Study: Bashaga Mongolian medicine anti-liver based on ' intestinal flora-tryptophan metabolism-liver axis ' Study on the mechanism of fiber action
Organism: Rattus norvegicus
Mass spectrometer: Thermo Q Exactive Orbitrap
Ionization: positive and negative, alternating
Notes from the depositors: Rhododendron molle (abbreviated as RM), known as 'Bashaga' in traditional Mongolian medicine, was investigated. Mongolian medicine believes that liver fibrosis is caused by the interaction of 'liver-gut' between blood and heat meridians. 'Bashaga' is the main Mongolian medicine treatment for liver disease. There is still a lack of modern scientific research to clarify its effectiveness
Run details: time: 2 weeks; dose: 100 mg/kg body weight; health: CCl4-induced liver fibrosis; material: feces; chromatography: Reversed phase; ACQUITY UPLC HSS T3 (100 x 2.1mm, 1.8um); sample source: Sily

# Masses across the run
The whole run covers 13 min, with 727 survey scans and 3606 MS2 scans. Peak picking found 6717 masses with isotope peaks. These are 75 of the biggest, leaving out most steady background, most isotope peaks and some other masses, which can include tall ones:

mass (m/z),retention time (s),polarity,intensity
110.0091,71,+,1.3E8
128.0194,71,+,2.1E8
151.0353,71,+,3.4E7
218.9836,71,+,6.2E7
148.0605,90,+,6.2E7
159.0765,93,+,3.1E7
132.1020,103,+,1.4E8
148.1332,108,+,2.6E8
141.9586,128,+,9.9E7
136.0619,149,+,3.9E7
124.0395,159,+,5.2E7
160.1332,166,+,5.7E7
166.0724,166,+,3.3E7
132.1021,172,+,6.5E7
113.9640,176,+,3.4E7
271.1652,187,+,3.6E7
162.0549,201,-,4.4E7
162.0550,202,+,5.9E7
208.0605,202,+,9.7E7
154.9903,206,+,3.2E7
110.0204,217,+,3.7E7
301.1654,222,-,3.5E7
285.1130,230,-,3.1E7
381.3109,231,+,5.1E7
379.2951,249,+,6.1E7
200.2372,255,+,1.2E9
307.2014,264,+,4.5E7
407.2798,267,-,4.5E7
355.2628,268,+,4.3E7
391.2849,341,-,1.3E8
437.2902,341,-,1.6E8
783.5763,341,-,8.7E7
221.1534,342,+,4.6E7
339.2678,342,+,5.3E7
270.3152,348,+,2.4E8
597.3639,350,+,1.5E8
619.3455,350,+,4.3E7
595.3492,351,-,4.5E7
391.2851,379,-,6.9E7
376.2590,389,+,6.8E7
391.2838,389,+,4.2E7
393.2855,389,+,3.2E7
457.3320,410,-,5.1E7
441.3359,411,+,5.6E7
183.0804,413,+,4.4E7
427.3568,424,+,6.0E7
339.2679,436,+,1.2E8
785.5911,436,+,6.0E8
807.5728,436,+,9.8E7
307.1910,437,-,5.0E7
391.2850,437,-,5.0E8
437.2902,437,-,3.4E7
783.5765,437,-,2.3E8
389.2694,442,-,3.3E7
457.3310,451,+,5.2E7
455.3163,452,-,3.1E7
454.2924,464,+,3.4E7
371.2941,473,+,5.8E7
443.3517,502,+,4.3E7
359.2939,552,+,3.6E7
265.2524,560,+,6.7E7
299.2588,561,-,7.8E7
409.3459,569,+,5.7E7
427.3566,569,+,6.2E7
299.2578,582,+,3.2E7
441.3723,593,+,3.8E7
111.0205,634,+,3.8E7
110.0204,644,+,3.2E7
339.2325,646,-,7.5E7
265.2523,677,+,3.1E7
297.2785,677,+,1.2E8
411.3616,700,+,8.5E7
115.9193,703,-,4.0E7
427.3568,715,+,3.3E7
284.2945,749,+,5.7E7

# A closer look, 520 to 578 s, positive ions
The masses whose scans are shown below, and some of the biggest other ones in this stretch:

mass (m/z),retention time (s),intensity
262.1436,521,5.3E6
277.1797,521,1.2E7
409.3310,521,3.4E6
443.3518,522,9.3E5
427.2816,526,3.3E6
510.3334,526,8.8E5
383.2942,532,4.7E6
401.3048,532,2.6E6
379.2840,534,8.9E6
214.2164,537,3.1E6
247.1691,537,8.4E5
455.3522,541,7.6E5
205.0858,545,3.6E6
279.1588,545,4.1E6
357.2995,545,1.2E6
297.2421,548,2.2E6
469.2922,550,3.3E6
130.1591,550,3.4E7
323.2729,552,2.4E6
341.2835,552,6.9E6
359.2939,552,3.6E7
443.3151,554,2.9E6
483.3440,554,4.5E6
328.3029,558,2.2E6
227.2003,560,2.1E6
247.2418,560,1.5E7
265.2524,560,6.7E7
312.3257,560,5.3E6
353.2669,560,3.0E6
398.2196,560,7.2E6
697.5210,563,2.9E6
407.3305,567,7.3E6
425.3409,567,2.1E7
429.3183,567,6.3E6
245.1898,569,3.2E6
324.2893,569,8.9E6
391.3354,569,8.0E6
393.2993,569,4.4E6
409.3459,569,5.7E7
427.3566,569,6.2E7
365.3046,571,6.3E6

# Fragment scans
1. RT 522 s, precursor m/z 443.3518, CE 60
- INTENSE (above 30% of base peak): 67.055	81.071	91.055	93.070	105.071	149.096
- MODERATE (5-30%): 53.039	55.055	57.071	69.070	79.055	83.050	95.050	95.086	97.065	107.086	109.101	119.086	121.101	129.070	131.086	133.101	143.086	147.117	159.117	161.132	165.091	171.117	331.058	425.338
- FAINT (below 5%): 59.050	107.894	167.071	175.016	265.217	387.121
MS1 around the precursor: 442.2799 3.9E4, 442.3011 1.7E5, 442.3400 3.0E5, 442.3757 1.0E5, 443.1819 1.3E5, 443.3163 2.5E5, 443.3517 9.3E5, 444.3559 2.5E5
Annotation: C29H47O3+; most likely C29H46O3 as [M+H]+. No structure assigned. (p = 0.72).
Chance of each structure for C29H46O3 [M+H]+: 7-Oxocholesteryl acetate, CC(=O)OC1CCC2(C)C(=CC(=O)C3C2CCC2(C)C(C(C)CCCC(C)C)CCC32)C1 0.12 | none of these 0.88

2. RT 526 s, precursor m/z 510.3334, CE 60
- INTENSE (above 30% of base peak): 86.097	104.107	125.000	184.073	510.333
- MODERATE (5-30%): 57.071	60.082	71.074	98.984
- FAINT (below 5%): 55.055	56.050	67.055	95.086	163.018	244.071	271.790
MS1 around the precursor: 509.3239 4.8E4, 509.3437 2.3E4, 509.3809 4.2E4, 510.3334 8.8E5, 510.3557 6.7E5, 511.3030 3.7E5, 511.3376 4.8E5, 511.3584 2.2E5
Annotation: Low-mass fragments fit 104.107 C5H14NO+, 86.097 C5H12N+, 67.055 C5H7+. Commonly read as 104.107 (choline), though other structures fit. Formula: undetermined. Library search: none.

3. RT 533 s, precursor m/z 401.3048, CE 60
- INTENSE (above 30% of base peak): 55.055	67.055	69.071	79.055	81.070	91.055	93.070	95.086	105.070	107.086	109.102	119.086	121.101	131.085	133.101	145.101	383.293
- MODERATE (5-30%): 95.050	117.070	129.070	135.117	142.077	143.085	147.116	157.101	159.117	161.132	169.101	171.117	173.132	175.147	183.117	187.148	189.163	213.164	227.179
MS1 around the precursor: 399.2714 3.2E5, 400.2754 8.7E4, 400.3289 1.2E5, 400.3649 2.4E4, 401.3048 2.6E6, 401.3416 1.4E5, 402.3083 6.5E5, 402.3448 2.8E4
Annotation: The ion is C26H41O3+. (p = 0.99)

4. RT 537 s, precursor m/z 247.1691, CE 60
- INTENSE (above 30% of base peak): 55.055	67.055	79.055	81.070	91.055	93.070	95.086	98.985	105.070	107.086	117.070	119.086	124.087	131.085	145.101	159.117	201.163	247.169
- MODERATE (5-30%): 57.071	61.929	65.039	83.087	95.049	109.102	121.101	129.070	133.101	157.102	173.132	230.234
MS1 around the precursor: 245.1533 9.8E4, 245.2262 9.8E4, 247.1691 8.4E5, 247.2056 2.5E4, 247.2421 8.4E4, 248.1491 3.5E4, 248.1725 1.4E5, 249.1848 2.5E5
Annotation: Possibly a dimer of the ion at 124.087. Low-mass fragments fit 119.086 C9H11+, 105.070 C8H9+, 93.070 C7H9+, 91.055 C7H7+, 79.055 C6H7+. Commonly read as 91.055 (benzyl or tropylium), though other structures fit. Formula: undetermined. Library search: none.

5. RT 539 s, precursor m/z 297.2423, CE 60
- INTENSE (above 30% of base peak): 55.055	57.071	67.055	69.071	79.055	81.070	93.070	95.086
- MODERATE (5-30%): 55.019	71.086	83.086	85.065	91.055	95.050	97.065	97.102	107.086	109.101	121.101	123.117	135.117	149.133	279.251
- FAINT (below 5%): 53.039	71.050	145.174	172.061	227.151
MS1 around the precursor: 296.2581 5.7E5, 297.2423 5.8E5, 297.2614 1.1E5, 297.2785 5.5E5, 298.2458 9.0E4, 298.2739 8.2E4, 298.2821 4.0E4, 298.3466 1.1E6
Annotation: Tentatively the lipid FA 18:2;O (C18H32O3, [M+H]+). (p = 0.66) The spectrum may be mixed.

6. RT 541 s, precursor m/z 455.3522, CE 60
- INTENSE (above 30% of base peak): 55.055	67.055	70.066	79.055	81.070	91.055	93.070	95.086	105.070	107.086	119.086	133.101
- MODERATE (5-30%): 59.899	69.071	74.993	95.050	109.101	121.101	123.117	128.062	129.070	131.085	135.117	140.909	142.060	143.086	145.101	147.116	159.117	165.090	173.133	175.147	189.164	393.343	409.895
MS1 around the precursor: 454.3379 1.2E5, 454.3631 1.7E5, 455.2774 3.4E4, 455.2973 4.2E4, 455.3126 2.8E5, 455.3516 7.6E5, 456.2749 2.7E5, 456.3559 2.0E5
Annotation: Low-mass fragments fit 105.070 C8H9+, 95.086 C7H11+, 93.070 C7H9+, 91.055 C7H7+, 81.070 C6H9+. Commonly read as 91.055 (benzyl or tropylium), though other structures fit. Formula: undetermined. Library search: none.

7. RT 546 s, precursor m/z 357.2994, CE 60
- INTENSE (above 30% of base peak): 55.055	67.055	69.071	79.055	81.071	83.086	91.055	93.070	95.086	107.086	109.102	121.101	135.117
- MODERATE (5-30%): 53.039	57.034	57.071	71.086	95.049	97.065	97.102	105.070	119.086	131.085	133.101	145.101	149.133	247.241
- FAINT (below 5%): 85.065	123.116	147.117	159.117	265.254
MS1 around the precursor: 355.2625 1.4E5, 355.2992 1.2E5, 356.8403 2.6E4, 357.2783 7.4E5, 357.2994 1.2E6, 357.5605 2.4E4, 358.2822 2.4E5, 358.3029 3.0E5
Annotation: [M+H]+ of MG 18:1, C21H40O4. (p = 0.93)

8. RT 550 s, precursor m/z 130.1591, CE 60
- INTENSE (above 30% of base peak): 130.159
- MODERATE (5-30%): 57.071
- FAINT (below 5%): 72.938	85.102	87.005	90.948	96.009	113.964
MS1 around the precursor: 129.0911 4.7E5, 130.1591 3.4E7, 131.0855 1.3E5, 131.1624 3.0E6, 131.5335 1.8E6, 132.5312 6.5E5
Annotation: Mass differences fit C2H7N to 85.102. Tentative composition C8H20N+.

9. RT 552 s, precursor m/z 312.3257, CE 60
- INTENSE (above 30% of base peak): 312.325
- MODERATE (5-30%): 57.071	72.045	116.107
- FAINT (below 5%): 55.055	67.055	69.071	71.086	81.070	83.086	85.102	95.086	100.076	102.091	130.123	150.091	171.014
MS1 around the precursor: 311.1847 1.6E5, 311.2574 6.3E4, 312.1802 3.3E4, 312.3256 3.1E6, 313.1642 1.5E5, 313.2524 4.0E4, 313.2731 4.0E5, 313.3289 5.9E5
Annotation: C20H42NO+; most likely C20H41NO as [M+H]+. No structure assigned. (p = 0.95) Class: Fatty Acyls.

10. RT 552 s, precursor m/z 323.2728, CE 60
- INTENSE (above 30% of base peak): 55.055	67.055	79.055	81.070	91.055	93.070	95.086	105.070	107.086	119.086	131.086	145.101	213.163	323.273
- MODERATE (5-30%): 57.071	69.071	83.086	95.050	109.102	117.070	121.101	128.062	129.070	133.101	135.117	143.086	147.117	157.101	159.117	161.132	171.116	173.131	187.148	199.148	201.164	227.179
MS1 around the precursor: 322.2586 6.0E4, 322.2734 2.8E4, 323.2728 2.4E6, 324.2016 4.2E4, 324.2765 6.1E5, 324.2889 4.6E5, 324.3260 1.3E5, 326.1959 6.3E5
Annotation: The ion is C24H35+. Another ion of the same compound would help confirm this. (p = 0.98)

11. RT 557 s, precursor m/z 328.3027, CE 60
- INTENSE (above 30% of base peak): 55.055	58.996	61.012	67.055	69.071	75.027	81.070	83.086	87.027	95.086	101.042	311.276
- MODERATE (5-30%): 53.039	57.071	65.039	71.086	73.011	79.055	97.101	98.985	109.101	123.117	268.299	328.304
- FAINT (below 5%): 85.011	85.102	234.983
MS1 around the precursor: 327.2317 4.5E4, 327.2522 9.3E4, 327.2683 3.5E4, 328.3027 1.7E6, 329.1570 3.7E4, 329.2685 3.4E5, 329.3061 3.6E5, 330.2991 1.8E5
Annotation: The ion is C20H42NS+. (p = 0.96)

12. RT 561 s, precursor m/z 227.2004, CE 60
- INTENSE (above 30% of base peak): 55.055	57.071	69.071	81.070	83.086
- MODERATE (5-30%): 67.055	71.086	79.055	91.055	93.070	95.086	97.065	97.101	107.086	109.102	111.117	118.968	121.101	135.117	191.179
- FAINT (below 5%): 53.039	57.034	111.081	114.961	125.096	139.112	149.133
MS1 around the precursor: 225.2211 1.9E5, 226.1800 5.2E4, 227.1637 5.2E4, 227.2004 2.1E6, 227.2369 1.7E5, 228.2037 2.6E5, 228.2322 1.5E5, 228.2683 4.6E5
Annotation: The ion is C14H27O2+. (p = 1.00)

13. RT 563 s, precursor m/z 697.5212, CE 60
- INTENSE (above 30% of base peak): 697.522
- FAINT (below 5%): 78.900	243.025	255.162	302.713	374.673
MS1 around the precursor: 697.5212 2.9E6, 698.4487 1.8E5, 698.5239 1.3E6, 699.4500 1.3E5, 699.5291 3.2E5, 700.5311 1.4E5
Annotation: Reads as inorganic or metal-containing ion. (p = 0.65)

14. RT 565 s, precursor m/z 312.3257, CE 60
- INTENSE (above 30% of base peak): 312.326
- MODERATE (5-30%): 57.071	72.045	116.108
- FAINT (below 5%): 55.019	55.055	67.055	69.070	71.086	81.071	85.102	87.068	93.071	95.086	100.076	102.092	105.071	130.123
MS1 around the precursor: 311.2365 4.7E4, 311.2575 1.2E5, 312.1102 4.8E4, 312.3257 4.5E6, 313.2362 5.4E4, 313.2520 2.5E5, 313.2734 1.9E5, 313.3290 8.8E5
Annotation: C20H42NO+; most likely C20H41NO as [M+H]+. No structure assigned. (p = 0.95). Class: Fatty Acyls.
Chance of each structure for C20H41NO [M+H]+: N,N-dimethyloctadecanamide, CCCCCCCCCCCCCCCCCC(=O)N(C)C 0.43 | none of these 0.57

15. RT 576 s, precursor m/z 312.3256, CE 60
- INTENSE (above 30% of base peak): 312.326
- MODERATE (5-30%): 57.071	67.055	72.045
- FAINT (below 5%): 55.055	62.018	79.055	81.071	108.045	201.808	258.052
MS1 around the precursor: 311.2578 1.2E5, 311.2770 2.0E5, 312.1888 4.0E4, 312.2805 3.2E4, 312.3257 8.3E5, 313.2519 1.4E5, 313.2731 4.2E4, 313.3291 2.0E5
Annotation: C20H42NO+; most likely C20H41NO as [M+H]+. No structure assigned. (p = 0.90) Class: Fatty Acyls.

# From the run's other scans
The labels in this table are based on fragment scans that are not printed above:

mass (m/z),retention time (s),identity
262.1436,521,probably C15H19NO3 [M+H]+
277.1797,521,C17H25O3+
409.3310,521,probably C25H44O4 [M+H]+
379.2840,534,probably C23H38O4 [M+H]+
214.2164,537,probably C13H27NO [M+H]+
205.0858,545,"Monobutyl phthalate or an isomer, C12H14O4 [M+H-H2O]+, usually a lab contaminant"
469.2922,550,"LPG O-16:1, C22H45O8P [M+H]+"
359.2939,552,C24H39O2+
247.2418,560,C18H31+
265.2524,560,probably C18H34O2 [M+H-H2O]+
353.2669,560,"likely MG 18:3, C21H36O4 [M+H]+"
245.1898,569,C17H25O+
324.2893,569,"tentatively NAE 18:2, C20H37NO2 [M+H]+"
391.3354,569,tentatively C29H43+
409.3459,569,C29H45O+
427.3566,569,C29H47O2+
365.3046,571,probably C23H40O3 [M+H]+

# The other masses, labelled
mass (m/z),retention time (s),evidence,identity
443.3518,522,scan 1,probably C29H46O3 [M+H]+
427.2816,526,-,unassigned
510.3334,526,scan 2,unassigned
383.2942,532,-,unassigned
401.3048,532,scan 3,C26H41O3+
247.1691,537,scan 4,unassigned
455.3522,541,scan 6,unassigned
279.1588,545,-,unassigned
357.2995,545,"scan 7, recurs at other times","MG 18:1, C21H40O4 [M+H]+ (perhaps background, or a peak's tail)"
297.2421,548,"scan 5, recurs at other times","tentatively FA 18:2;O, C18H32O3 [M+H]+ (the spectrum may be mixed) (perhaps background, or a peak's tail)"
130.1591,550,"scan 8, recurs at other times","tentatively C8H20N+ (perhaps background, or a peak's tail)"
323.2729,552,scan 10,probably C24H35+
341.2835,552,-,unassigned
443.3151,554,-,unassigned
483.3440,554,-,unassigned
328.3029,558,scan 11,C20H42NS+
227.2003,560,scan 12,C14H27O2+
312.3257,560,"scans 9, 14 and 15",probably C20H41NO [M+H]+
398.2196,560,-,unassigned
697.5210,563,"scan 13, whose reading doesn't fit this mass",unassigned
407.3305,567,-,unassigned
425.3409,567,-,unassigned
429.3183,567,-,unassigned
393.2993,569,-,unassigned